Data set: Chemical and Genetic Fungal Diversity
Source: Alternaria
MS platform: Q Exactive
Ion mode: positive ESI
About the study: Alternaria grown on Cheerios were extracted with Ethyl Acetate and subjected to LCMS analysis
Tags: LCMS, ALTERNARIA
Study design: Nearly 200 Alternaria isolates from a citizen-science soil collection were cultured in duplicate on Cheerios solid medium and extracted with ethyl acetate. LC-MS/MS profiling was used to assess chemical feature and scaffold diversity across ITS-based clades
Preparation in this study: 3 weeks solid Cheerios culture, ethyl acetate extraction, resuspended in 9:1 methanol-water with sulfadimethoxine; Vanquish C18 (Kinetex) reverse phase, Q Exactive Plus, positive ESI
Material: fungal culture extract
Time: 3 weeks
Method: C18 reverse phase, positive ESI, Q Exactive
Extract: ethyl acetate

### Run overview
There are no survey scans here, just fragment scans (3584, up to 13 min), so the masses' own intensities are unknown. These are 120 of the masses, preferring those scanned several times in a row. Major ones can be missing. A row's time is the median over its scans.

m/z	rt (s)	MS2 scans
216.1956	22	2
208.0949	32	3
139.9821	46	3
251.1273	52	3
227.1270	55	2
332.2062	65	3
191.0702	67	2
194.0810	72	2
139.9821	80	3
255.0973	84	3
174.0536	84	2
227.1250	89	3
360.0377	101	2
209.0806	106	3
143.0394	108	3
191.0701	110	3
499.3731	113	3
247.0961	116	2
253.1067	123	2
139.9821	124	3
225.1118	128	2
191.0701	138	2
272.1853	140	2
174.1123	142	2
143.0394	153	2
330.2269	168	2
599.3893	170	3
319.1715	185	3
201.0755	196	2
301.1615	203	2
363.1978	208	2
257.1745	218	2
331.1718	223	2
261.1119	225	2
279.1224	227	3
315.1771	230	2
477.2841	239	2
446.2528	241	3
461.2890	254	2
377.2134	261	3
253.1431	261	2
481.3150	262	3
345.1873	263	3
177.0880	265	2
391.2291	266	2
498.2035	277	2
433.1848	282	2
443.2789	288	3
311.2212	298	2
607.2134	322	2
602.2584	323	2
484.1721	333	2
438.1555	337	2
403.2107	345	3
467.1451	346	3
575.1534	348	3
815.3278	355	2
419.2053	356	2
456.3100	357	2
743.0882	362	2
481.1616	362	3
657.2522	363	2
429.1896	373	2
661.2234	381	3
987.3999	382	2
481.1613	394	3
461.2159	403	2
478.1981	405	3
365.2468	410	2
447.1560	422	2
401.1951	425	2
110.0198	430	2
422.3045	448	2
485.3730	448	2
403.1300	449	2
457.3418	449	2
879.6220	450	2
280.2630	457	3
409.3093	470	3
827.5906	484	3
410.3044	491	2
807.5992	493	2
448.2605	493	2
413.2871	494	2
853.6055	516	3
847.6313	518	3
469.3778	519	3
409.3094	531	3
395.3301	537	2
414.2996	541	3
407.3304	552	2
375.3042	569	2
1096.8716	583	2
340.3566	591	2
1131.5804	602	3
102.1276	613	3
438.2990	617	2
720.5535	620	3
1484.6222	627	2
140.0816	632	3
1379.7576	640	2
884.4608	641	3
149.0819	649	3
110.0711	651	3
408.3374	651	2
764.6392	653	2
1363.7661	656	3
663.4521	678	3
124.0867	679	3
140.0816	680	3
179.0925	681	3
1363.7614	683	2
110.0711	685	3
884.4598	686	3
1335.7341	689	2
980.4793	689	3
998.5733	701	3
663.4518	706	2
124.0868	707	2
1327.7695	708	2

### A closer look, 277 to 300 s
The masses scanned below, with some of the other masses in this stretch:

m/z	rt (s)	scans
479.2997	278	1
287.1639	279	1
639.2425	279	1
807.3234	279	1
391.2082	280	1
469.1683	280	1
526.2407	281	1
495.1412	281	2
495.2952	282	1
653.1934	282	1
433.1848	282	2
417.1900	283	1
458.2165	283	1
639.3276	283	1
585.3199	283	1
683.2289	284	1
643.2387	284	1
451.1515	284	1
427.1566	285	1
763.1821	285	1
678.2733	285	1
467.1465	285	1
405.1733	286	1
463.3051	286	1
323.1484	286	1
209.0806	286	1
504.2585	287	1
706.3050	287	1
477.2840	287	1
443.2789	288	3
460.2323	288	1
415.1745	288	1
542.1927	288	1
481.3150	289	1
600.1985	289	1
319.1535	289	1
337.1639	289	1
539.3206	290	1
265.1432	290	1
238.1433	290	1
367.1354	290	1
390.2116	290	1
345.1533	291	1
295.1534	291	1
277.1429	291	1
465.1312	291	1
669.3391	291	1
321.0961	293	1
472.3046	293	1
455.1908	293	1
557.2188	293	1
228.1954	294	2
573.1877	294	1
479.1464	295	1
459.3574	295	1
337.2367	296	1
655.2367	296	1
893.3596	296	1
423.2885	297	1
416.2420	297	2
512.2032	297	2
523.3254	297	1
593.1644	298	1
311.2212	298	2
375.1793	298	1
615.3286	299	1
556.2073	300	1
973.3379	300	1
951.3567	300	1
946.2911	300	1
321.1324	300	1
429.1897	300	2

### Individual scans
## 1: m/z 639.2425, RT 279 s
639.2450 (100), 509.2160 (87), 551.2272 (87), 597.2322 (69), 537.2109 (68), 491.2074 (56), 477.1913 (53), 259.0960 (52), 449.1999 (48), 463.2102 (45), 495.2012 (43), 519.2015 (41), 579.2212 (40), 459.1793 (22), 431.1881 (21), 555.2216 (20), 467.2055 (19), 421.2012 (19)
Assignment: Tentatively CC(=O)OC1(C)C(=O)C2=COC3(C=C2C(=C2C(=O)C(C)(OC(C)=O)C(=O)C4=COC5(CCCC(C)O5)CC42)C1=O)CCCC(C)O3 or a related isomer (C34H38O12, [M+H]+).
Structure candidates for C34H38O12 [M+H]+, most likely first:
CC(=O)OC1(C)C(=O)C2=COC3(C=C2C(=C2C(=O)C(C)(OC(C)=O)C(=O)C4=COC5(CCCC(C)O5)CC42)C1=O)CCCC(C)O3: 0.36
Cochliodone H, CC(=O)OC1(C)C(=O)C2=COC(CCCC(C)O)=CC2=C(C2=C3CC4(CCCC(C)O4)OC=C3C(=O)C(C)(OC(C)=O)C2=O)C1=O: 0.05
Cochliodone E, CC(=O)OC1(C)C(=O)C2=COC(CCCC(C)O)=CC2=C(C2=C3C=C(CCCC(C)O)OC=C3C(=O)C(C)(OC(C)=O)C2=O)C1=O: 0.03
other: 0.56
Peak assignments:
639.2450: C34H39O12+ (precursor)
597.2322: C32H37O11+ loss of C2H2O
579.2212: C32H35O10+ loss of C2H4O2
555.2216: C30H35O10+ loss of C4H4O2
551.2272: C31H35O9+ loss of C3H4O3
537.2109: C30H33O9+
519.2015: C30H31O8+
509.2160: C29H33O8+
495.2012: C28H31O8+
491.2074: C29H31O7+
477.1913: C28H29O7+
467.2055: C27H31O7+
463.2102: C28H31O6+
459.1793: C28H27O6+
421.2012: C26H29O5+
259.0960: C15H15O4+

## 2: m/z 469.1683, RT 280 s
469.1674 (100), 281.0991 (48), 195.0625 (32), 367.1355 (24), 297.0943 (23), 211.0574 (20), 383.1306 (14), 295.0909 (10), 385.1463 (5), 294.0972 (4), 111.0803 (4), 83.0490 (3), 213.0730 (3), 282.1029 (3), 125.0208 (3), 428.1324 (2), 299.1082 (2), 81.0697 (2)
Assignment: Tentative composition C20H30NaO11+.
Peak assignments:
469.1674: C20H30NaO11+ (precursor)
385.1463: C16H26NaO9+ loss of C4H4O2
383.1306: C16H24NaO9+ loss of C4H6O2
367.1355: C16H24NaO8+
297.0943: C12H18NaO7+
281.0991: C12H18NaO6+
213.0730: C8H14NaO5+
211.0574: C8H12NaO5+
195.0625: C8H12NaO4+
125.0208: C4H6NaO3+
111.0803: C7H11O+
83.0490: C5H7O+
81.0697: C6H9+

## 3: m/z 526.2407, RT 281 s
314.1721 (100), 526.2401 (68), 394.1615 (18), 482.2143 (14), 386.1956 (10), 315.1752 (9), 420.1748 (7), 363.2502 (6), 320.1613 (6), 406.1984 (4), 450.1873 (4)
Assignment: C27H37NNaO8+; most likely C27H37NO8 as [M+Na]+. No structure assigned.
Peak assignments:
526.2401: C27H37NNaO8+ (precursor)
482.2143: C25H33NNaO7+ loss of C2H4O
394.1615: C21H25NNaO5+
386.1956: C22H28NO5+
320.1613: C19H23NNaO2+
314.1721: C17H25NNaO3+

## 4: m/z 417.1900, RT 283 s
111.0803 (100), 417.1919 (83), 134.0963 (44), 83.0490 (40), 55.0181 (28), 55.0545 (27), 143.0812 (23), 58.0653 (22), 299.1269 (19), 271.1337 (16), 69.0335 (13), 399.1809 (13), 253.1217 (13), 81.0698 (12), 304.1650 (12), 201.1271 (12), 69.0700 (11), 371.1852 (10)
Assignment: C23H29O7+; most likely C23H28O7 as [M+H]+. No structure assigned.
Peak assignments:
417.1919: C23H29O7+ (precursor)
399.1809: C23H27O6+ loss of H2O
371.1852: C22H27O5+ loss of CH2O2
299.1269: C18H19O4+
271.1337: C17H19O3+
253.1217: C17H17O2+
201.1271: C14H17O+
111.0803: C7H11O+
83.0490: C5H7O+
81.0698: C6H9+
69.0700: C5H9+
69.0335: C4H5O+
55.0545: C4H7+
55.0181: C3H3O+

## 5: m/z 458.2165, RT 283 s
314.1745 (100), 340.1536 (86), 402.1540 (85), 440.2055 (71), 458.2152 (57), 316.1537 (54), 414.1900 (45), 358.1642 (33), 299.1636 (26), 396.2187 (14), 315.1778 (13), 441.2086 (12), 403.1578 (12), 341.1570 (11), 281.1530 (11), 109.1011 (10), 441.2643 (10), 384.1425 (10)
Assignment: Ion formula C25H32NO7+; adduct and structure open.
Peak assignments:
458.2152: C25H32NO7+ (precursor)
440.2055: C25H30NO6+ loss of H2O
414.1900: C23H28NO6+ loss of C2H4O
402.1540: C21H24NO7+ loss of C4H8
384.1425: C21H22NO6+ loss of C4H10O
358.1642: C20H24NO5+
340.1536: C20H22NO4+
316.1537: C18H22NO4+
314.1745: C19H24NO3+
299.1636: C19H23O3+
281.1530: C19H21O2+
109.1011: C8H13+

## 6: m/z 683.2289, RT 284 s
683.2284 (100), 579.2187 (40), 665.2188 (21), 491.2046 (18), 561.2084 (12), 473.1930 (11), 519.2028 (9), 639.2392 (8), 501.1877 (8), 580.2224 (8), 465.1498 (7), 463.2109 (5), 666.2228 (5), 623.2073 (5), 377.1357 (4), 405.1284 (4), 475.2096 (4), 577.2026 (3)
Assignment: Tentative composition C33H40NaO14+.
Peak assignments:
683.2284: C33H40NaO14+ (precursor)
665.2188: C33H38NaO13+ loss of H2O
639.2392: C32H40NaO12+ loss of CO2
623.2073: C31H36NaO12+ loss of C2H4O2
579.2187: C30H36NaO10+
577.2026: C30H34NaO10+
561.2084: C30H34NaO9+
501.1877: C28H30NaO7+
473.1930: C27H30NaO6+
465.1498: C24H26NaO8+
463.2109: C28H31O6+
377.1357: C21H22NaO5+

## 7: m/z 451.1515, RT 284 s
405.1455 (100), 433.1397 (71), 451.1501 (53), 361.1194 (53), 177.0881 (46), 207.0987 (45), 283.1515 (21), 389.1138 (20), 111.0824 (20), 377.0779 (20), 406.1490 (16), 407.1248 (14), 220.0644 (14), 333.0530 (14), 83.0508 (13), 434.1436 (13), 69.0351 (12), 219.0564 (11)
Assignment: C23H28ClO7+; most likely C23H27ClO7 as [M+H]+. No structure assigned.
Peak assignments:
451.1501: C23H28ClO7+ (precursor)
433.1397: C23H26ClO6+ loss of H2O
407.1248: C21H24ClO6+ loss of C2H4O
405.1455: C22H26ClO5+ loss of CH2O2
389.1138: C21H22ClO5+ loss of C2H6O2
377.0779: C19H18ClO6+ loss of C4H10O
361.1194: C20H22ClO4+ loss of C3H6O3
333.0530: C17H14ClO5+
220.0644: C13H13ClO+•
219.0564: C13H12ClO+

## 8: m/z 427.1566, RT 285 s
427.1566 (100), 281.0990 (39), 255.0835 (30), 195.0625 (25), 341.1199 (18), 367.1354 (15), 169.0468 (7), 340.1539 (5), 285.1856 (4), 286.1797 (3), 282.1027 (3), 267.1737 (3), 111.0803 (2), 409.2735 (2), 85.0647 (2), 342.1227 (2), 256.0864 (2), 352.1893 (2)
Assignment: C18H28NaO10+; most likely C18H28O10 as [M+Na]+. No structure assigned. Class: Carboxylic acids and derivatives.
Structure candidates for C18H28O10 [M+Na]+, most likely first:
CC(=O)OC(C)CC(=O)OC(C)CC(=O)OC(C)CC(=O)OC(C)CC(=O)O (in silico): 0.15
other: 0.85
Peak assignments:
427.1566: C18H28NaO10+ (precursor)
367.1354: C16H24NaO8+ loss of C2H4O2
341.1199: C14H22NaO8+ loss of C4H6O2
281.0990: C12H18NaO6+
255.0835: C10H16NaO6+
195.0625: C8H12NaO4+
169.0468: C6H10NaO4+
111.0803: C7H11O+
85.0647: C5H9O+

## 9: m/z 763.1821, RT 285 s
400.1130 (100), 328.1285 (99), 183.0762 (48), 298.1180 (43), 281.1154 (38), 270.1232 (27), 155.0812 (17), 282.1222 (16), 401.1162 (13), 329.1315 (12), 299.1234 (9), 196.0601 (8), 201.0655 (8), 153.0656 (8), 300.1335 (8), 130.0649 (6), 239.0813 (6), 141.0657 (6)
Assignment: Fragments with one fitting formula: 155.0812 C7H11N2O2+, 153.0656 C7H9N2O2+, 141.0657 C6H9N2O2+, 130.0649 C9H8N+. Formula: undetermined. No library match.

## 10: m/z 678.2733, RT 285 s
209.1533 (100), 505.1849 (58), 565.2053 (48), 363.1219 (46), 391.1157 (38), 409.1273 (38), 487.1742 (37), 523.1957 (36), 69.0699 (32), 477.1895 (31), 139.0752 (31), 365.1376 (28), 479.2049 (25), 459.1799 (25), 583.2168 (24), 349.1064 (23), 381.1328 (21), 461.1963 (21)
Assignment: Fragments with one fitting formula: 69.0699 C5H9+. Formula: undetermined. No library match.

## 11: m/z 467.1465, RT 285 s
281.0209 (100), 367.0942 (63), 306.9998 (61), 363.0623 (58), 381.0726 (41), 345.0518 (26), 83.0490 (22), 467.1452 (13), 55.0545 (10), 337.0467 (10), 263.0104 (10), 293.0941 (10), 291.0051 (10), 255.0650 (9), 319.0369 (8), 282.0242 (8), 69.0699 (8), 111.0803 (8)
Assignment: Fragments with one fitting formula: 111.0803 C7H11O+, 83.0490 C5H7O+, 69.0699 C5H9+, 55.0545 C4H7+. Formula: undetermined. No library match.

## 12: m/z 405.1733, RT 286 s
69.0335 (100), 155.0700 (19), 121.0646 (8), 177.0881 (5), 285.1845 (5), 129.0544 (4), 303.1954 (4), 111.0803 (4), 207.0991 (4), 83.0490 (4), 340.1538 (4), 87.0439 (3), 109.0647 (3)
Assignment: Appears at about the same time as scan 8, and together they fit one molecule, C18H28O10, as [M+Na]+ there and [M+H]+ here. So this ion is probably C18H29O10+.
Peak assignments:
155.0700: C8H11O3+
129.0544: C6H9O3+
121.0646: C8H9O+
69.0335: C4H5O+

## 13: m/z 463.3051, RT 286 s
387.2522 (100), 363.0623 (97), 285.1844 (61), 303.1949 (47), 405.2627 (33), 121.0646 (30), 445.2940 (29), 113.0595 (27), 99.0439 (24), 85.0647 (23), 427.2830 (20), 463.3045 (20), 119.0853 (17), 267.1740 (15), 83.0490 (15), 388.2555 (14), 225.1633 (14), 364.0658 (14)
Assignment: C27H43O6+; most likely C27H42O6 as [M+H]+. No structure assigned.
Peak assignments:
463.3045: C27H43O6+ (precursor)
445.2940: C27H41O5+ loss of H2O
427.2830: C27H39O4+ loss of 2 H2O
405.2627: C24H37O5+ loss of C3H6O
387.2522: C24H35O4+ loss of C3H8O2
303.1949: C19H27O3+
285.1844: C19H25O2+
225.1633: C17H21+
121.0646: C8H9O+
119.0853: C9H11+
113.0595: C6H9O2+
99.0439: C5H7O2+
85.0647: C5H9O+
83.0490: C5H7O+

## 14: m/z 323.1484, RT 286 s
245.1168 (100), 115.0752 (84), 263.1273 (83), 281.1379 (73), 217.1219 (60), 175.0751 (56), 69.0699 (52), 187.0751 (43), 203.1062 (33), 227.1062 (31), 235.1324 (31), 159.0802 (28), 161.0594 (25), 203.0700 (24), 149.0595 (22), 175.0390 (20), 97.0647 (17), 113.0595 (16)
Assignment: C17H23O6+; most likely C17H22O6 as [M+H]+. No structure assigned.
Peak assignments:
281.1379: C15H21O5+ loss of C2H2O
263.1273: C15H19O4+ loss of C2H4O2
245.1168: C15H17O3+ loss of C2H6O3
235.1324: C14H19O3+ loss of C3H4O3
227.1062: C15H15O2+
217.1219: C14H17O2+
203.1062: C13H15O2+
203.0700: C12H11O3+
187.0751: C12H11O2+
175.0751: C11H11O2+
175.0390: C10H7O3+
161.0594: C10H9O2+
159.0802: C11H11O+
149.0595: C9H9O2+
115.0752: C6H11O2+
113.0595: C6H9O2+
97.0647: C6H9O+
69.0699: C5H9+

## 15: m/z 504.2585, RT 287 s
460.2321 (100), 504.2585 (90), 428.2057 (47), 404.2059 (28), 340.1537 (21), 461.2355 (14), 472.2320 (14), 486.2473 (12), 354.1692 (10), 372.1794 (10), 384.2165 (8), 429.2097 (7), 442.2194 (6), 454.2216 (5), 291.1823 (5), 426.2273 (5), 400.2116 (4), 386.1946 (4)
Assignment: Tentative composition C27H38NO8+. Another ion of the same compound would help confirm this.
Peak assignments:
504.2585: C27H38NO8+ (precursor)
486.2473: C27H36NO7+ loss of H2O
472.2320: C26H34NO7+ loss of CH4O
460.2321: C25H34NO7+ loss of C2H4O
454.2216: C26H32NO6+
428.2057: C24H30NO6+ loss of C3H8O2
426.2273: C25H32NO5+ loss of C2H6O3
404.2059: C22H30NO6+
400.2116: C23H30NO5+
386.1946: C22H28NO5+
384.2165: C23H30NO4+
372.1794: C21H26NO5+
354.1692: C21H24NO4+
340.1537: C20H22NO4+

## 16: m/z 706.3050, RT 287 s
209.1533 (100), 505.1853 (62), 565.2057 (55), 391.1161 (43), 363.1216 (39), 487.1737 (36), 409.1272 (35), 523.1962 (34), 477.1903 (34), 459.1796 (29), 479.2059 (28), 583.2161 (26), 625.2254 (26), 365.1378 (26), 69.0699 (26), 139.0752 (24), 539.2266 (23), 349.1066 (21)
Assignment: Fragments with one fitting formula: 69.0699 C5H9+. Formula: undetermined. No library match.

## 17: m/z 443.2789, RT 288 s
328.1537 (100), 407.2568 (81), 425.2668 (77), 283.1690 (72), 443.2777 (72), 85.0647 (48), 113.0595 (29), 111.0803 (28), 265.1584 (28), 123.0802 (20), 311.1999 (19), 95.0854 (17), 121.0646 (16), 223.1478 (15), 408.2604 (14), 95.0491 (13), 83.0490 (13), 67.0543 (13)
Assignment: Ion formula C27H39O5+; adduct and structure open.
Peak assignments:
443.2777: C27H39O5+ (precursor)
425.2668: C27H37O4+ loss of H2O
407.2568: C27H35O3+ loss of 2 H2O
311.1999: C21H27O2+
283.1690: C19H23O2+
265.1584: C19H21O+
223.1478: C17H19+
123.0802: C8H11O+
121.0646: C8H9O+
113.0595: C6H9O2+
111.0803: C7H11O+
95.0854: C7H11+
95.0491: C6H7O+
85.0647: C5H9O+
83.0490: C5H7O+
67.0543: C5H7+

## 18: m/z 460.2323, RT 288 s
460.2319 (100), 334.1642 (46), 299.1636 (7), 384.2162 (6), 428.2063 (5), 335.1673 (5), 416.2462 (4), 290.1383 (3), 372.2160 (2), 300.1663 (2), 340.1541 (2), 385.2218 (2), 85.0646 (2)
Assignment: Mass differences fit CH4O to 428.2063. Tentative formulas, best first: C25H34NO7+ 0.45. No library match.

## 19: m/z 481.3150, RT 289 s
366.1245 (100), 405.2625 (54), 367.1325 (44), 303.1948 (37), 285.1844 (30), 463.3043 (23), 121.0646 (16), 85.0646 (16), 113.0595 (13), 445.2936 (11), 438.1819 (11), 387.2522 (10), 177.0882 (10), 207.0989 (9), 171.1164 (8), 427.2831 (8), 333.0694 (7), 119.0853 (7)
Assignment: Tentative composition C27H45O7+. Another ion of the same compound would help confirm this. Some main peaks are unassigned, so the spectrum may be mixed.

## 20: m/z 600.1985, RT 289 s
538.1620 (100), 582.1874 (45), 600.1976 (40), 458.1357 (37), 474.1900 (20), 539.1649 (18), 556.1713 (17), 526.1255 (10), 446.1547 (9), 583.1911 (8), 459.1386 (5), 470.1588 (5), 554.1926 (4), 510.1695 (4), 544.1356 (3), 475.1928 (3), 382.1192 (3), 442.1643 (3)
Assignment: Best formula C30H26FN7O6 as [M+H]+; not identified further.
Peak assignments:
600.1976: C30H27FN7O6+ (precursor)
582.1874: C30H25FN7O5+ loss of H2O
556.1713: C28H23FN7O5+ loss of C2H4O
538.1620: C28H21FN7O4+ loss of C2H6O2
526.1255: C26H17FN7O5+ loss of C4H10O
446.1547: C22H20N7O4+

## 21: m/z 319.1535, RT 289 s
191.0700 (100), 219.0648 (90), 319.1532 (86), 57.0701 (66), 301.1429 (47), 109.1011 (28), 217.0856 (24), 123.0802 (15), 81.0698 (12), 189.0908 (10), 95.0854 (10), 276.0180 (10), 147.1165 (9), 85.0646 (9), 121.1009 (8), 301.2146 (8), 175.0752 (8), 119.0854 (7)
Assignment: Ion formula C18H23O5+; adduct and structure open.
Peak assignments:
319.1532: C18H23O5+ (precursor)
301.1429: C18H21O4+ loss of H2O
219.0648: C12H11O4+
217.0856: C13H13O3+
191.0700: C11H11O3+
189.0908: C12H13O2+
175.0752: C11H11O2+
147.1165: C11H15+
123.0802: C8H11O+
121.1009: C9H13+
119.0854: C9H11+
109.1011: C8H13+
95.0854: C7H11+
85.0646: C5H9O+
81.0698: C6H9+
57.0701: C4H9+

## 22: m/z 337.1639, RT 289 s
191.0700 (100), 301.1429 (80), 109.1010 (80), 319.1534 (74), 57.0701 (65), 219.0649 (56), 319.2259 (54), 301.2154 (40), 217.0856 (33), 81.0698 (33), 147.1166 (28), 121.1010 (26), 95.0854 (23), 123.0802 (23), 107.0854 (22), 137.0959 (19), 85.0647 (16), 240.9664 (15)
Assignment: C18H25O6+; most likely C18H24O6 as [M+H]+. No structure assigned.
Peak assignments:
319.1534: C18H23O5+ loss of H2O
301.1429: C18H21O4+ loss of 2 H2O
219.0649: C12H11O4+
217.0856: C13H13O3+
191.0700: C11H11O3+
147.1166: C11H15+
137.0959: C9H13O+
123.0802: C8H11O+
121.1010: C9H13+
109.1010: C8H13+
107.0854: C8H11+
95.0854: C7H11+
85.0647: C5H9O+
81.0698: C6H9+
57.0701: C4H9+

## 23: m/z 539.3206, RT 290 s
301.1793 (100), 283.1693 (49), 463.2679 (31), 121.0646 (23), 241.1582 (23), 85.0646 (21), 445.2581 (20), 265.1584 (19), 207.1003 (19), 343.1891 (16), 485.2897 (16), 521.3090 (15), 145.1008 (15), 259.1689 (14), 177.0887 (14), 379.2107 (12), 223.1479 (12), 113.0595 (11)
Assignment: Tentative composition C29H47O9+. Class: Steroids and steroid derivatives.
Peak assignments:
521.3090: C29H45O8+ loss of H2O
485.2897: C29H41O6+ loss of 3 H2O
463.2679: C26H39O7+ loss of C3H8O2
445.2581: C26H37O6+
379.2107: C21H31O6+
301.1793: C19H25O3+
283.1693: C19H23O2+
265.1584: C19H21O+
259.1689: C17H23O2+
241.1582: C17H21O+
223.1479: C17H19+
207.1003: C12H15O3+
145.1008: C11H13+
121.0646: C8H9O+
113.0595: C6H9O2+
85.0646: C5H9O+

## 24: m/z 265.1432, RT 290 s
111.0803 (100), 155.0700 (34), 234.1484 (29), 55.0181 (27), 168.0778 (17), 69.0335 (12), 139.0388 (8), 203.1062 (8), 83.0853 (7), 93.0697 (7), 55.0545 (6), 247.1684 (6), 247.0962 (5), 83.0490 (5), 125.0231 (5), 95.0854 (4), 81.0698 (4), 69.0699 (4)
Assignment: C15H21O4+; most likely C15H20O4 as [M+H]+. No structure assigned.
Peak assignments:
203.1062: C13H15O2+ loss of C2H6O2
168.0778: C9H12O3+•
155.0700: C8H11O3+
139.0388: C7H7O3+
125.0231: C6H5O3+
111.0803: C7H11O+
95.0854: C7H11+
93.0697: C7H9+
83.0853: C6H11+
83.0490: C5H7O+
81.0698: C6H9+
69.0335: C4H5O+
55.0545: C4H7+
55.0181: C3H3O+

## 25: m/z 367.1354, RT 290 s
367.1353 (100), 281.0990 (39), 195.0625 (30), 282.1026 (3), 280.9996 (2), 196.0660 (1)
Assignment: Ion formula C16H24NaO8+; adduct and structure open.
Peak assignments:
367.1353: C16H24NaO8+ (precursor)
281.0990: C12H18NaO6+ loss of C4H6O2
195.0625: C8H12NaO4+

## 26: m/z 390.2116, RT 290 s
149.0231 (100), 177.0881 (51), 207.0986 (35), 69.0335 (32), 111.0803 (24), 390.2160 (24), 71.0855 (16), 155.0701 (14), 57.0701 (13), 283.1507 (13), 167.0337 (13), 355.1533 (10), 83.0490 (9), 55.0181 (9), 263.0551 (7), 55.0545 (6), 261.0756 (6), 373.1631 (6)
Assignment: Fragments with one fitting formula: 155.0701 C8H11O3+, 111.0803 C7H11O+, 83.0490 C5H7O+, 71.0855 C5H11+, 69.0335 C4H5O+, 57.0701 C4H9+, 55.0545 C4H7+, 55.0181 C3H3O+. Formula: undetermined. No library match.

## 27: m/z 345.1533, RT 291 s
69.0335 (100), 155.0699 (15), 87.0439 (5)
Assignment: C16H25O8+; most likely C16H24O8 as [M+H]+. No structure assigned.
Structure candidates, most likely first:
CC1CC(=O)OC(C)CC(=O)OC(C)CC(=O)OC(C)CC(=O)O1 as [M+H]+: 0.44
CC1CC(=O)OC(C)C(=O)CCC(=O)OC(C)C(O)CCC(=O)O1 as [M+H]+: 0.09
CC(O)CC(=O)OC(C)CC(=O)OC(C)CC(=O)OC(C)CC(=O)O as [M+H-H2O]+: 0.04
CC1CC(=O)OC(C)CC(=O)OC(C)CC(O)C(O)C=CC(=O)O1 as [M+H]+ (in silico): 0.03
other: 0.40
Peak assignments:
155.0699: C8H11O3+
87.0439: C4H7O2+
69.0335: C4H5O+

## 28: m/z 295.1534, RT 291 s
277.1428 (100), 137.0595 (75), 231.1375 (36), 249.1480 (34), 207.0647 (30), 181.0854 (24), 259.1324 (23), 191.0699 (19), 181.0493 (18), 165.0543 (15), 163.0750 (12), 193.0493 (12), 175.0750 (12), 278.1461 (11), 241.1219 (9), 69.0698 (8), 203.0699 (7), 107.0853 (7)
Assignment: C16H23O5+; most likely C16H22O5 as [M+H]+. No structure assigned.
Peak assignments:
277.1428: C16H21O4+ loss of H2O
259.1324: C16H19O3+ loss of 2 H2O
249.1480: C15H21O3+ loss of CH2O2
241.1219: C16H17O2+ loss of 3 H2O
231.1375: C15H19O2+ loss of CH2O2 + H2O
207.0647: C11H11O4+ loss of C5H12O
193.0493: C10H9O4+
191.0699: C11H11O3+
181.0854: C10H13O3+
181.0493: C9H9O4+
175.0750: C11H11O2+
165.0543: C9H9O3+
163.0750: C10H11O2+
137.0595: C8H9O2+
107.0853: C8H11+
69.0698: C5H9+

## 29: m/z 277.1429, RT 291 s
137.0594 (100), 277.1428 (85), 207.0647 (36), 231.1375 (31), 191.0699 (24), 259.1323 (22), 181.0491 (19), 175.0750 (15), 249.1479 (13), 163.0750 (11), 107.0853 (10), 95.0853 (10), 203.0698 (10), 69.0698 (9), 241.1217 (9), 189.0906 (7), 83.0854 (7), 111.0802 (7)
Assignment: Elutes with scan 28, and the two masses fit one molecule, C16H22O5, as [M+H]+ there and [M+H-H2O]+ here. The ion is then C16H21O4+.
Peak assignments:
277.1428: C16H21O4+ (precursor)
259.1323: C16H19O3+ loss of H2O
249.1479: C15H21O3+ loss of CO
241.1217: C16H17O2+ loss of 2 H2O
231.1375: C15H19O2+ loss of CH2O2
207.0647: C11H11O4+ loss of C5H10
203.0698: C12H11O3+ loss of C4H10O
191.0699: C11H11O3+ loss of C5H10O
189.0906: C12H13O2+ loss of C4H8O2
181.0491: C9H9O4+ loss of C7H12
175.0750: C11H11O2+
163.0750: C10H11O2+
137.0594: C8H9O2+
111.0802: C7H11O+
107.0853: C8H11+
95.0853: C7H11+
83.0854: C6H11+
69.0698: C5H9+

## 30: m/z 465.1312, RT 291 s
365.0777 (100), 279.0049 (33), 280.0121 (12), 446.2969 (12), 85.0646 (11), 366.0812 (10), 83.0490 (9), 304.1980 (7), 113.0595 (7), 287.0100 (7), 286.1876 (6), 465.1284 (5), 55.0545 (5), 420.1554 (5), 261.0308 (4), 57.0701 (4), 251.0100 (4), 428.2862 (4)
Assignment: Tentative composition C29H21O6+. Possibly formed in the source.

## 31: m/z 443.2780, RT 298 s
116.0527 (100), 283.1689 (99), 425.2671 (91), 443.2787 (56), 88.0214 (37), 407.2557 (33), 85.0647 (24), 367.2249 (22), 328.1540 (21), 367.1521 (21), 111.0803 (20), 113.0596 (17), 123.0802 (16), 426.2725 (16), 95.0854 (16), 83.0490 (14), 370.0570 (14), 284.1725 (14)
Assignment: Tentative composition C27H39O5+.
Structure candidates, most likely first:
Diosbulbisin d, CC1C2(CCC(C)(CO)O2)OC2CC3C4C=CC5=CC(=O)CCC5(C)C4CCC3(C)C21O as [M+H]+: 0.06
Hyperielliptone hb, CCC(C)C(=O)C1=C(O)C2(CC3C(CCC3(C)O)C(C)(O)C2)C(=O)C(C)(CC=C(C)C)C1=O as [M+H-H2O]+: 0.04
other: 0.90
Peak assignments:
443.2787: C27H39O5+ (precursor)
425.2671: C27H37O4+ loss of H2O
407.2557: C27H35O3+ loss of 2 H2O
367.2249: C24H31O3+ loss of C3H8O2
283.1689: C19H23O2+
123.0802: C8H11O+
113.0596: C6H9O2+
111.0803: C7H11O+
95.0854: C7H11+
85.0647: C5H9O+
83.0490: C5H7O+

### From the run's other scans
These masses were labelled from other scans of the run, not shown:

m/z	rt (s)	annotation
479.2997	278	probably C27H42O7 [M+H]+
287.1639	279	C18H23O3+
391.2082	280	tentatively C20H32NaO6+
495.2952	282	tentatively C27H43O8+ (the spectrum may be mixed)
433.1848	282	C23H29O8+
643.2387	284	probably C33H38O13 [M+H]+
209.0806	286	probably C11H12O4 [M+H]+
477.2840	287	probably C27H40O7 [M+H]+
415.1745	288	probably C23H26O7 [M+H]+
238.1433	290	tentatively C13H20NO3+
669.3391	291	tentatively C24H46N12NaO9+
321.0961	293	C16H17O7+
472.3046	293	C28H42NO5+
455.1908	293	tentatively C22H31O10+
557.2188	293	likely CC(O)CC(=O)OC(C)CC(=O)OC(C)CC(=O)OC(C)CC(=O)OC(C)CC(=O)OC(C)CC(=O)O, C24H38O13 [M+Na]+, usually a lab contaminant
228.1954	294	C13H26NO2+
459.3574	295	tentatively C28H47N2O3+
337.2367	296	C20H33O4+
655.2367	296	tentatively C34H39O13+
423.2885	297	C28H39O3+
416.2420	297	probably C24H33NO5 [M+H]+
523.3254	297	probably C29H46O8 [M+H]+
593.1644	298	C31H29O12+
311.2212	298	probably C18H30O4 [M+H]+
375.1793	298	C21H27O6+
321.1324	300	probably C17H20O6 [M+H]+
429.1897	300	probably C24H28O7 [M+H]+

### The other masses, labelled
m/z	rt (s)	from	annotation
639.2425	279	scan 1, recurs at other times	tentatively CC(=O)OC1(C)C(=O)C2=COC3(C=C2C(=C2C(=O)C(C)(OC(C)=O)C(=O)C4=COC5(CCCC(C)O5)CC42)C1=O)CCCC(C)O3 or an isomer, C34H38O12 [M+H]+ (perhaps background, or a peak's tail)
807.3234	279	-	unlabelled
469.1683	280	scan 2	tentatively C20H30NaO11+
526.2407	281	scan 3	probably C27H37NO8 [M+Na]+
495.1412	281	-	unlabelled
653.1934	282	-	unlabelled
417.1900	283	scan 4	probably C23H28O7 [M+H]+
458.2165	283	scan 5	C25H32NO7+
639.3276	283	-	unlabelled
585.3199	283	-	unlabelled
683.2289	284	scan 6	tentatively C33H40NaO14+
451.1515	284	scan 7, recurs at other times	probably C23H27ClO7 [M+H]+ (perhaps background, or a peak's tail)
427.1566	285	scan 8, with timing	probably [M+Na]+ of the molecule that gives 405.1733 (C18H28O10)
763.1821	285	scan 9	unlabelled
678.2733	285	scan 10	unlabelled
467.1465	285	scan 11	unlabelled
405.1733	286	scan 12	probably C18H28O10 [M+H]+
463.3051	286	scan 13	probably C27H42O6 [M+H]+
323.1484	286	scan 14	probably C17H22O6 [M+H]+
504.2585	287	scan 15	tentatively C27H38NO8+
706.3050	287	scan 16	unlabelled
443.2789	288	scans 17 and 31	C27H39O5+
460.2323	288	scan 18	unlabelled
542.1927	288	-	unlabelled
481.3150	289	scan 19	tentatively C27H45O7+ (the spectrum may be mixed)
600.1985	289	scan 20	probably C30H26FN7O6 [M+H]+
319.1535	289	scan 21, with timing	probably [M+H-H2O]+ of the molecule that gives 337.1639 (C18H24O6)
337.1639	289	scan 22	probably C18H24O6 [M+H]+
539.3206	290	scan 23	tentatively C29H47O9+
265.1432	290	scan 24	probably C15H20O4 [M+H]+
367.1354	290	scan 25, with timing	probably [M+Na]+ of the molecule that gives 345.1533 (C16H24O8)
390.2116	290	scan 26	unlabelled
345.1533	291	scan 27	probably C16H24O8 [M+H]+
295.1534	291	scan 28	probably C16H22O5 [M+H]+
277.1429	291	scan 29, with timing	probably [M+H-H2O]+ of the molecule that gives 295.1534 (C16H22O5)
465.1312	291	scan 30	tentatively C29H21O6+
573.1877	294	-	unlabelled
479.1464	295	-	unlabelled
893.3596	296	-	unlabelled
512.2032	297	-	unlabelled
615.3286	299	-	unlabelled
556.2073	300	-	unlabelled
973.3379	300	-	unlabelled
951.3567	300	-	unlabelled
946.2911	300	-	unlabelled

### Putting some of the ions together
- At 286 s, 2 masses probably come from one molecule, C18H28O10: 405.1733 [M+H]+ and 427.1566 [M+Na]+.
- At 289 s, 2 masses probably come from one molecule, C18H24O6: 337.1639 [M+H]+ and 319.1535 [M+H-H2O]+.
- At 291 s, 2 masses probably come from one molecule, C16H24O8: 345.1533 [M+H]+ and 367.1354 [M+Na]+.
- At 291 s, 2 masses probably come from one molecule, C16H22O5: 295.1534 [M+H]+ and 277.1429 [M+H-H2O]+.